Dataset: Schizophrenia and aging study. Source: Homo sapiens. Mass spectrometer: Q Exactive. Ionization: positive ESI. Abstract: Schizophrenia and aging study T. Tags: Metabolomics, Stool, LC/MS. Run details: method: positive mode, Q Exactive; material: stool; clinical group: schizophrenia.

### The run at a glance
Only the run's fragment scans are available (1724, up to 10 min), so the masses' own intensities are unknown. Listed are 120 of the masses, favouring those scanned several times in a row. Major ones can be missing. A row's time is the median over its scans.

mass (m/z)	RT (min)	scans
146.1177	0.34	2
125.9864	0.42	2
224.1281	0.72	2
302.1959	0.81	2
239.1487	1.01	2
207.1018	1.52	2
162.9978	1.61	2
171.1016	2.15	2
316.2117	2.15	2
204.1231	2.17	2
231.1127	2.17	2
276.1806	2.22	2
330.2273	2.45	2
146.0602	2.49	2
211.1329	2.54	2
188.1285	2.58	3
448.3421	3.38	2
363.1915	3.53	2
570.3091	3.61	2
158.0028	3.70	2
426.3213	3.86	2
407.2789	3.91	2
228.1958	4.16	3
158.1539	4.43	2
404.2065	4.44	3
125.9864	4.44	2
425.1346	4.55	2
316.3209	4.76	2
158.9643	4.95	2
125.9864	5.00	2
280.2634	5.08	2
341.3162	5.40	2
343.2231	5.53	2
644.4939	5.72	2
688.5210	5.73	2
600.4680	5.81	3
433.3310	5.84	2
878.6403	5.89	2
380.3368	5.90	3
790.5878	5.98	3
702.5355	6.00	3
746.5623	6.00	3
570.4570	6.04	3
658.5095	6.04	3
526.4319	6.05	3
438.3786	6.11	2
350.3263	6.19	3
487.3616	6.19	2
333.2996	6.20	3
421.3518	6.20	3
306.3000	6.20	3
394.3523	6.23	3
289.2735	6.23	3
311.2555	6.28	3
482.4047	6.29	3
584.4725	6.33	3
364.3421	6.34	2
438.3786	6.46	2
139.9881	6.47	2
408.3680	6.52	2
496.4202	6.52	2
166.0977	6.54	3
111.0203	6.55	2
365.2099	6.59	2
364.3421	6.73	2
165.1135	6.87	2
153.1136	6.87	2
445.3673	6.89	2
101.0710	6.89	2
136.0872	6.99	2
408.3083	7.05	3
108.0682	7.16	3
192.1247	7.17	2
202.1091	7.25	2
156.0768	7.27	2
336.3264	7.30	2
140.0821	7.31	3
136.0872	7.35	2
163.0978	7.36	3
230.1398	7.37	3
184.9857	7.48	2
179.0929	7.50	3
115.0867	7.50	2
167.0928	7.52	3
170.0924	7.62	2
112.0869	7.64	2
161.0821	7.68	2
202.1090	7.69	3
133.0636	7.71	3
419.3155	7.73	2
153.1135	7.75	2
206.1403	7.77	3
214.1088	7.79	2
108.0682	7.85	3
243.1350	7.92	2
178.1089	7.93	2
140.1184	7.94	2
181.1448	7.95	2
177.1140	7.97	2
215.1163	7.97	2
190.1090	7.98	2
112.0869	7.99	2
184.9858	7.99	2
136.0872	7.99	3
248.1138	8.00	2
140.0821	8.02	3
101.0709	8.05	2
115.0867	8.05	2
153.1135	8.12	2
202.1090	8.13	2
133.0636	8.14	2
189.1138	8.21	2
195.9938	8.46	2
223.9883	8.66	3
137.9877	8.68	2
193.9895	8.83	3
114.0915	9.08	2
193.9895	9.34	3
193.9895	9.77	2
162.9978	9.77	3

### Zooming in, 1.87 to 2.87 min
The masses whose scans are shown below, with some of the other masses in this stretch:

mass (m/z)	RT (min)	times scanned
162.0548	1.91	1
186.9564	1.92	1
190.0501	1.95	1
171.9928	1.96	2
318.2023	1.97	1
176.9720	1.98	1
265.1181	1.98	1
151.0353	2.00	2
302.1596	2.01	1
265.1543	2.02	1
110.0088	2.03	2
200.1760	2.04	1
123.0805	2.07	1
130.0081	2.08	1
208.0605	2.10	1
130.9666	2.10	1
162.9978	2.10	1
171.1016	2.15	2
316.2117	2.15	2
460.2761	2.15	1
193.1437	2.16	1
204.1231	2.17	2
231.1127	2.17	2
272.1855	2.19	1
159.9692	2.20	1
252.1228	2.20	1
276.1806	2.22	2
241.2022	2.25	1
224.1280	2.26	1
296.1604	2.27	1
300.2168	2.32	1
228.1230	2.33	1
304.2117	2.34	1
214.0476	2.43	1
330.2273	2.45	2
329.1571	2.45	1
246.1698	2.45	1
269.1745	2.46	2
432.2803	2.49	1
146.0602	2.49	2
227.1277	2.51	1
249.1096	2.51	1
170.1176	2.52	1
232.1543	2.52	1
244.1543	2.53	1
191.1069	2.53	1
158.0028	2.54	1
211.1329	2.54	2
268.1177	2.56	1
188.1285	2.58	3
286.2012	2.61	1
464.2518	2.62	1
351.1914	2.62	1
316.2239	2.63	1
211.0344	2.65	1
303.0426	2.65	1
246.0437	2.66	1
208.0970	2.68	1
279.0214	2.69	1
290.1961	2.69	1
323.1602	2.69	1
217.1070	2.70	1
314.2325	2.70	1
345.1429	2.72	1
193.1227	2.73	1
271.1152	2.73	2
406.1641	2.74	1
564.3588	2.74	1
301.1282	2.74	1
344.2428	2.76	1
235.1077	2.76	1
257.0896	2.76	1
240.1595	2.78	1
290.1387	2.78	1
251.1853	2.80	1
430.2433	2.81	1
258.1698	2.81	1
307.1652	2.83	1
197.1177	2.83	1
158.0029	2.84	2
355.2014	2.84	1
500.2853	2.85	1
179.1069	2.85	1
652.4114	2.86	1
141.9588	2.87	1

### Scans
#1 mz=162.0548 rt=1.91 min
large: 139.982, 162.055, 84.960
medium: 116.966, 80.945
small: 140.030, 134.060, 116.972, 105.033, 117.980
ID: Likely magnesium adduct ion: MgC3H12N3OS+.

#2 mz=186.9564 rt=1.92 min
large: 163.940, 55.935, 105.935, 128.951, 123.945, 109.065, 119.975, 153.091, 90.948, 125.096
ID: Likely inorganic or metal-containing ion.

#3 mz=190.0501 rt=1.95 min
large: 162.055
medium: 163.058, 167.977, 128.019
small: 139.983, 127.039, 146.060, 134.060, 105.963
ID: [M+H]+ of C10H7NO3, probably Kynurenic acid, O=C(O)c1cc(=O)c2ccccc2[nH]1. This scan alone may not settle the call.
Possible structures for C10H7NO3 [M+H]+ (probability):
- Kynurenic acid, O=C(O)c1cc(=O)c2ccccc2[nH]1 72%
- other 28%

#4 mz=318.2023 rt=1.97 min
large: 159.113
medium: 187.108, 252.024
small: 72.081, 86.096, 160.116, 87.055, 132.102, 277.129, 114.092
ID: Assigned product ions: 187.108 C8H15N2O3+, 159.113 C7H15N2O2+. Likely formula C14H27N3O5 ([M+H]+, ion C14H28N3O5+). Class: Carboxylic acids and derivatives.
Possible structures for C14H27N3O5 [M+H]+ (probability):
- Ser-Val-Leu, CC(C)CC(NC(=O)C(NC(=O)C(N)CO)C(C)C)C(=O)O 15%
- Ser-Val-Ile, CCC(C)C(NC(=O)C(NC(=O)C(N)CO)C(C)C)C(=O)O 12%
- other 73%

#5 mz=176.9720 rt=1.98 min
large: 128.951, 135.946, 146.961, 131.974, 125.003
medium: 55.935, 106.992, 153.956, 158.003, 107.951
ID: Likely inorganic or metal-containing ion.

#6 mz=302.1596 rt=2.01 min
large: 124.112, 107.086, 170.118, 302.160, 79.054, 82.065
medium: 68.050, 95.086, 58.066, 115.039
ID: Formula candidates: C14H24NO6+ 0.69. Assuming C14H24NO6+: peaks explained: 170.118 C9H16NO2+, 107.086 C8H11+, 79.054 C6H7+. Losses from the precursor: C5H8O4 to 170.118.

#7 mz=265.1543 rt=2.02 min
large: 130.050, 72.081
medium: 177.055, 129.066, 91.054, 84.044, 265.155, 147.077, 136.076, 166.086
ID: Fragments: 177.055 C10H9O3+, 130.050 C5H8NO3+, 129.066 C5H9N2O2+, 91.054 C7H7+, 84.044 C4H6NO+, 72.081 C4H10N+. Likely Valylphenylalanine, CC(C)C(N)C(=O)NC(Cc1ccccc1)C(=O)O or a close isomer (C14H20N2O3, [M+H]+). Class: Carboxylic acids and derivatives.

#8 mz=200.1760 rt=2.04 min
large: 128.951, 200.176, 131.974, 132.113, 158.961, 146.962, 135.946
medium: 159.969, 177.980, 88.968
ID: Best ion formula, uncertain: C10H22N3O+. This spectrum alone may not be enough to confirm it. Some main peaks are unassigned, so the spectrum may be mixed.

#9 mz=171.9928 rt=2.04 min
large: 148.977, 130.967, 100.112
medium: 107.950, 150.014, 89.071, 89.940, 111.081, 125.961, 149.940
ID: Likely inorganic or metal-containing ion.

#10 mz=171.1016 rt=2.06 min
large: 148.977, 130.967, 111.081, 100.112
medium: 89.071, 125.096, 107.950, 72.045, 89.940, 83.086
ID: Peaks explained: 125.096 C8H13O+, 111.081 C7H11O+, 83.086 C6H11+. Likely formula C9H14O3 ([M+H]+, ion C9H15O3+). Some main peaks are unassigned, so the spectrum may be mixed.

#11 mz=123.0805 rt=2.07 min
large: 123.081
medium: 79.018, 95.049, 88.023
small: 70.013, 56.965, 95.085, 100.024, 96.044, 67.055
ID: Fragments: 95.049 C6H7O+, 79.018 C5H3O+. Likely formula C8H10O ([M+H]+, ion C8H11O+).
Possible structures for C8H10O [M+H]+ (probability):
- 1-Phenylethanol, CC(O)c1ccccc1 12%
- 2-Phenylethanol, OCCc1ccccc1 5%
- 2-Methylbenzyl alcohol, Cc1ccccc1CO 5%
- other 78%

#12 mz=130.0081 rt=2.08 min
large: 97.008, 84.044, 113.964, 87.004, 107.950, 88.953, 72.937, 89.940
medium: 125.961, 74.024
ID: No confident match or formula.

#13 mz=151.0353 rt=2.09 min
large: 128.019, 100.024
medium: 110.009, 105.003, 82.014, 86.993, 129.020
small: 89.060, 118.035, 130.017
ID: Likely magnesium adduct ion: MgC5H7N2O2+.

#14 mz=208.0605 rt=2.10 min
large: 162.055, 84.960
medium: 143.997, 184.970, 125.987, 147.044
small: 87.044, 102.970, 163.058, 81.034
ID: Likely calcium adduct ion: CaC4H14N3O4+.

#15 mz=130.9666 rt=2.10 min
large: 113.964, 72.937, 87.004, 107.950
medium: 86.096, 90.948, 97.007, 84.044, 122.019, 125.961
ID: Likely iron adduct ion: FeC2H5NO2+.

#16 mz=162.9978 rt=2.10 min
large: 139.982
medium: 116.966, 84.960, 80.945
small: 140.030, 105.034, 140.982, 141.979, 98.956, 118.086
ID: Likely inorganic or metal-containing ion.

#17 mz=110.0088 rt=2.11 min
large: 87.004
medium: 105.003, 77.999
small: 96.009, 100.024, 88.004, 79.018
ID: Likely magnesium adduct ion: MgC3H4NO2+.

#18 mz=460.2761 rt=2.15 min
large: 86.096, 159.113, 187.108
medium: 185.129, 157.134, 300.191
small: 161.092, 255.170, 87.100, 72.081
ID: Peaks explained: 187.108 C8H15N2O3+, 159.113 C7H15N2O2+, 86.096 C5H12N+. Likely formula C20H37N5O7 ([M+H]+, ion C20H38N5O7+).
Possible structures for C20H37N5O7 [M+H]+ (probability):
- CCC(C)C(NC(=O)C(NC(=O)C(N)CO)C(C)C)C(=O)NC(C)C(=O)NC(C)C(=O)O (in silico) 11%
- other 89%

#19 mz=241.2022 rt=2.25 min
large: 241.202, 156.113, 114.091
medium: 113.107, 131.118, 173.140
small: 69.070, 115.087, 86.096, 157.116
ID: Fragment formulas: 156.113 C7H14N3O+, 131.118 C6H15N2O+, 114.091 C6H12NO+, 113.107 C6H13N2+. Likely formula C12H24N4O ([M+H]+, ion C12H25N4O+).
Possible structures for C12H24N4O [M+H]+ (probability):
- CC(=O)NCCCCNC(N)=NCC=C(C)C 29%
- CC(=O)NCCCCN(CC=C(C)C)C(=N)N 24%
- other 47%

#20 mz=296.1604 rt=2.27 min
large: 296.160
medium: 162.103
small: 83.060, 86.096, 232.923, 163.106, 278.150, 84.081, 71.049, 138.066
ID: Fragment formulas: 162.103 C9H12N3+, 83.060 C4H7N2+. Best ion formula, uncertain: C14H22N3O4+.

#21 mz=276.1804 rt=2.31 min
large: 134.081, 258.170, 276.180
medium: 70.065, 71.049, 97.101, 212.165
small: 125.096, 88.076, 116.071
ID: Fragments: 258.170 C13H24NO4+, 212.165 C12H22NO2+, 134.081 C5H12NO3+, 97.101 C7H13+, 71.049 C4H7O+, 70.065 C4H8N+. Likely formula C13H25NO5 ([M+H]+, ion C13H26NO5+).

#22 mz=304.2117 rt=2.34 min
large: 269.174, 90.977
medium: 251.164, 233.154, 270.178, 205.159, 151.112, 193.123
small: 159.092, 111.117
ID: Assigned product ions: 269.174 C15H25O4+, 251.164 C15H23O3+. Likely formula C15H26O5 ([M+NH4]+, ion C15H30NO5+).

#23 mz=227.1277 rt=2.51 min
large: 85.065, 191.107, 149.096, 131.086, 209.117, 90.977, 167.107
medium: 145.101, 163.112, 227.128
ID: Peaks explained: 191.107 C12H15O2+, 149.096 C10H13O+, 131.086 C10H11+, 85.065 C5H9O+. [M+H]+ of C12H18O4. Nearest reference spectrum 12-hydroxyjasmonic acid, O=C(O)CC1CCC(=O)C1CC=CCCO; the fit is partial, so an isomer is as likely.

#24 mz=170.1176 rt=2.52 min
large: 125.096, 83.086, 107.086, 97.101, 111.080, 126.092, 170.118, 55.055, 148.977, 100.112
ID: Fragment formulas: 125.096 C8H13O+, 83.086 C6H11+. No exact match. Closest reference: Azelaic acid, O=C(O)CCCCCCCC(=O)O ([M+H-H2O]+ 171.1016), shifted by -0.9840 (+HN -O). 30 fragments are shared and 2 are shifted. That gives C9H16NO2+. The link is tentative.

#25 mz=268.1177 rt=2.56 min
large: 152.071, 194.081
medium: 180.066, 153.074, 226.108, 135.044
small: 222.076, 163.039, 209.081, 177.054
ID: Fragment formulas: 194.081 C10H12NO3+, 180.066 C9H10NO3+, 152.071 C8H10NO2+. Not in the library, but it fragments like N-Acetyl-3-hydroxy-L-tyrosine (CC(=O)NC(Cc1ccc(O)c(O)c1)C(=O)O) offset by +28.0313 = +C2H4. (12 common, 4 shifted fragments) That gives C13H17NO5 ([M+H]+). The scaffold is a hypothesis.

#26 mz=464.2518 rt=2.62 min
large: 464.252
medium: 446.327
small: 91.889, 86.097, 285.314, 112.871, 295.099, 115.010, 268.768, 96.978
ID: Composition C25H35N3NaO4+; not identified further. Another ion of the same compound would help confirm this.

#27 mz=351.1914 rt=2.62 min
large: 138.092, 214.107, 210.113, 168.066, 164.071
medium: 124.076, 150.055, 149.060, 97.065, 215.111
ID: Formula candidates: C18H27N2O5+ 0.50. If right, neutral C18H26N2O5, [M+H]+. Assuming C18H27N2O5+: fragments: 214.107 C10H16NO4+, 210.113 C11H16NO3+, 168.066 C8H10NO3+, 164.071 C9H10NO2+, 138.092 C8H12NO+, 124.076 C7H10NO+.

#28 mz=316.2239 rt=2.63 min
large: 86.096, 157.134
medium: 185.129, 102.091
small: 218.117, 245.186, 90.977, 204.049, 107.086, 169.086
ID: Fragments: 185.129 C9H17N2O2+, 157.134 C8H17N2O+, 102.091 C5H12NO+, 86.096 C5H12N+. Likely formula C15H29N3O4 ([M+H]+, ion C15H30N3O4+).

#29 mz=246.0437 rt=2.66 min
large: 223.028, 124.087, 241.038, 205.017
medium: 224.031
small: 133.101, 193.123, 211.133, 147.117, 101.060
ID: By mass alone: 101.060 C5H9O2+.

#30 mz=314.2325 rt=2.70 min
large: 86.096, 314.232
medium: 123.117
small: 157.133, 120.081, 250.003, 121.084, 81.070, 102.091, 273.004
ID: Peaks explained: 123.117 C9H15+, 86.096 C5H12N+. Composition C17H32NO4+; not identified further.

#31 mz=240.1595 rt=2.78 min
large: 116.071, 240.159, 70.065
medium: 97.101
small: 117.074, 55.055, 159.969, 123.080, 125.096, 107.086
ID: Fragments: 116.071 C5H10NO2+, 97.101 C7H13+, 70.065 C4H8N+. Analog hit: 3-hydroxylauroyl proline | CCCCCCCCCC(O)CC(=O)N1CCCC1C(=O)O | [M+H-H2O]+ | delta -56.0626 | -C4H8. 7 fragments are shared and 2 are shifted. Ion formula C13H22NO3+. Treat the relationship as a lead only.

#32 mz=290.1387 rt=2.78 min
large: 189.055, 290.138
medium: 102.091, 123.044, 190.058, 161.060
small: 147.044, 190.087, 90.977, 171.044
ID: Assigned product ions: 189.055 C11H9O3+, 102.091 C5H12NO+. Tentatively O=C(C=CC=Cc1ccc(O)c(O)c1)N1CCC(O)CC1 (C16H19NO4, [M+H]+).
Possible structures for C16H19NO4 [M+H]+ (probability):
- O=C(C=CC=Cc1ccc(O)c(O)c1)N1CCC(O)CC1 67%
- other 33%

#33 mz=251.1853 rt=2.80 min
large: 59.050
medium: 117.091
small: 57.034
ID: Fragments: 117.091 C6H13O2+, 59.050 C3H7O+. Likely formula C12H26O5 ([M+H]+, ion C12H27O5+).
Possible structures for C12H26O5 [M+H]+ (probability):
- Tetrapropylene glycol, CC(O)COC(C)COC(C)COC(C)CO 52%
- CC(O)COC(C)COCC(C)OCC(C)O 5%
- 1-[2-[2-(2-hydroxypropoxy)propoxy]propoxy]propan-2-ol, CC(O)COCC(C)OCC(C)OCC(C)O 5%
- CC(O)COCC(C)OC(C)COCC(C)O 5%
- other 33%

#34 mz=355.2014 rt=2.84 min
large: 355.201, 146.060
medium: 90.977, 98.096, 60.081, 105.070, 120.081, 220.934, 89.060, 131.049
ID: Fragment formulas: 146.060 C9H8NO+, 105.070 C8H9+, 98.096 C6H12N+, 60.081 C3H10N+. Best ion formula, uncertain: C21H27N2O3+.

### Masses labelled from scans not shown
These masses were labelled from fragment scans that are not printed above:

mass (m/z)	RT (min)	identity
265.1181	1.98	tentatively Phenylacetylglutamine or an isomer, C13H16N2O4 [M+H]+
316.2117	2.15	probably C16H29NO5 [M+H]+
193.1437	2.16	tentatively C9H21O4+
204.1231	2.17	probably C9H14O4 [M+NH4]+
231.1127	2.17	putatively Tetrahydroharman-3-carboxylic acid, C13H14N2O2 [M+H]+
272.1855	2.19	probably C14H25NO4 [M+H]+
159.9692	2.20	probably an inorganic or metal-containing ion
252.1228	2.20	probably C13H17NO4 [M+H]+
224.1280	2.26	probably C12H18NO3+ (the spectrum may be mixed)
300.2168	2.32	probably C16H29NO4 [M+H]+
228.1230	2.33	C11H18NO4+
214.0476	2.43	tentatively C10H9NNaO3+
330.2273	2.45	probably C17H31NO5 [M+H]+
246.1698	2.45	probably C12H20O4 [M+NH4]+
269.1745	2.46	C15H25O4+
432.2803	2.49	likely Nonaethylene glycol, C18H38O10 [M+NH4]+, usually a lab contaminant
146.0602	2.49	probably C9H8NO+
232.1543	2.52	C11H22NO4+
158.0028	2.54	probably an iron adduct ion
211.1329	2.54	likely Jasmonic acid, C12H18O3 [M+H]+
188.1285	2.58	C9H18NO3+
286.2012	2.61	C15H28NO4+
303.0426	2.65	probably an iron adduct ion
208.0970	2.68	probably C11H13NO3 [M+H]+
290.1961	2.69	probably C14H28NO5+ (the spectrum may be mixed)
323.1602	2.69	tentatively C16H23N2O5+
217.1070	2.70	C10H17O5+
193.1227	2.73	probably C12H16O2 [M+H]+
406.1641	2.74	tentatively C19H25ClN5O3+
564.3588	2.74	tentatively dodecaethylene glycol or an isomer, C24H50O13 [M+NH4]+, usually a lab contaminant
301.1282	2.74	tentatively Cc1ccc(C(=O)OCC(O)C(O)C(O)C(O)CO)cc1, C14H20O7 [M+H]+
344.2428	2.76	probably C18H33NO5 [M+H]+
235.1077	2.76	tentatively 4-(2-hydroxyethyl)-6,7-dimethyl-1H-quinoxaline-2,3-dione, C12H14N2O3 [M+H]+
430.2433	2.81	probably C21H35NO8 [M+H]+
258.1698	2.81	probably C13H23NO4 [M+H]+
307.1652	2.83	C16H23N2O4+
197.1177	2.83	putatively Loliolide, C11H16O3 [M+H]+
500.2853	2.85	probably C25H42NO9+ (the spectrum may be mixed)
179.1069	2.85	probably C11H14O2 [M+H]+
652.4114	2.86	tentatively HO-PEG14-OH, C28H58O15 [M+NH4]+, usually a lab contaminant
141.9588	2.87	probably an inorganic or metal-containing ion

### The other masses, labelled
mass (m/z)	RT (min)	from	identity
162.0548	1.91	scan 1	probably a magnesium adduct ion
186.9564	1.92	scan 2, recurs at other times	probably an inorganic or metal-containing ion (perhaps background, or a peak's tail)
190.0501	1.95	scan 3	likely Kynurenic acid, C10H7NO3 [M+H]+
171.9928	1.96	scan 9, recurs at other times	probably an inorganic or metal-containing ion (perhaps background, or a peak's tail)
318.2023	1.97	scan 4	probably C14H27N3O5 [M+H]+
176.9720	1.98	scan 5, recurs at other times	probably an inorganic or metal-containing ion (perhaps background, or a peak's tail)
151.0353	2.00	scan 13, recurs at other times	probably a magnesium adduct ion (perhaps background, or a peak's tail)
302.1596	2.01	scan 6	unassigned
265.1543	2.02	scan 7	likely Valylphenylalanine or an isomer, C14H20N2O3 [M+H]+
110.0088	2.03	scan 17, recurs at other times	probably a magnesium adduct ion (perhaps background, or a peak's tail)
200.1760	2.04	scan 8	tentatively C10H22N3O+ (the spectrum may be mixed)
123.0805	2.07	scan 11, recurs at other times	probably C8H10O [M+H]+ (perhaps background, or a peak's tail)
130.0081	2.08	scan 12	unassigned
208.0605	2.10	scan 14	probably a calcium adduct ion
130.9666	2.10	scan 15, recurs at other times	probably an iron adduct ion (perhaps background, or a peak's tail)
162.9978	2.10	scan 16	probably an inorganic or metal-containing ion
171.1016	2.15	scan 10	probably C9H14O3 [M+H]+ (the spectrum may be mixed)
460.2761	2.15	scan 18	probably C20H37N5O7 [M+H]+
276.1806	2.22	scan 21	probably C13H25NO5 [M+H]+
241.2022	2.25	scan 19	probably C12H24N4O [M+H]+
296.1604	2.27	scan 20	tentatively C14H22N3O4+
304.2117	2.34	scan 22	probably C15H26O5 [M+NH4]+
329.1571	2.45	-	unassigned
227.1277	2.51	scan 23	tentatively 12-hydroxyjasmonic acid or an isomer, C12H18O4 [M+H]+
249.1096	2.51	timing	probably [M+Na]+ of the molecule that gives 227.1277 (tentatively 12-hydroxyjasmonic acid or an isomer)
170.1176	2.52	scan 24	C9H16NO2+
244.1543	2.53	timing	probably [M+NH4]+ of the molecule that gives 227.1277 (tentatively 12-hydroxyjasmonic acid or an isomer)
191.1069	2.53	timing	probably [M+H-2H2O]+ of the molecule that gives 227.1277 (tentatively 12-hydroxyjasmonic acid or an isomer)
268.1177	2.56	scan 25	probably C13H17NO5 [M+H]+
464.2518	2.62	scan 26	probably C25H35N3NaO4+
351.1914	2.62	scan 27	unassigned
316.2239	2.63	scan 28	probably C15H29N3O4 [M+H]+
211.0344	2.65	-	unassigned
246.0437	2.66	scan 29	unassigned
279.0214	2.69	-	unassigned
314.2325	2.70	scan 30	C17H32NO4+
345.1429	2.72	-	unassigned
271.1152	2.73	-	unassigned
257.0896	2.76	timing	probably [M+Na]+ of the molecule that gives 235.1077 (C12H14N2O3)
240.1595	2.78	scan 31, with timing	probably [M+H-H2O]+ of the molecule that gives 258.1698 (C13H23NO4)
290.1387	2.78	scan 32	tentatively O=C(C=CC=Cc1ccc(O)c(O)c1)N1CCC(O)CC1, C16H19NO4 [M+H]+
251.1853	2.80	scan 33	probably C12H26O5 [M+H]+
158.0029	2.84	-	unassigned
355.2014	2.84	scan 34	tentatively C21H27N2O3+

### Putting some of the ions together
- At 2.51 min, 4 masses probably come from one molecule, tentatively 12-hydroxyjasmonic acid or an isomer (C12H18O4): 227.1277 [M+H]+, 249.1096 [M+Na]+, 244.1543 [M+NH4]+ and 191.1069 [M+H-2H2O]+.
- At 2.76 min, 2 masses probably come from one molecule, tentatively 4-(2-hydroxyethyl)-6,7-dimethyl-1H-quinoxaline-2,3-dione (C12H14N2O3): 235.1077 [M+H]+ and 257.0896 [M+Na]+.
- At 2.81 min, 2 masses probably come from one molecule, C13H23NO4: 258.1698 [M+H]+ and 240.1595 [M+H-H2O]+.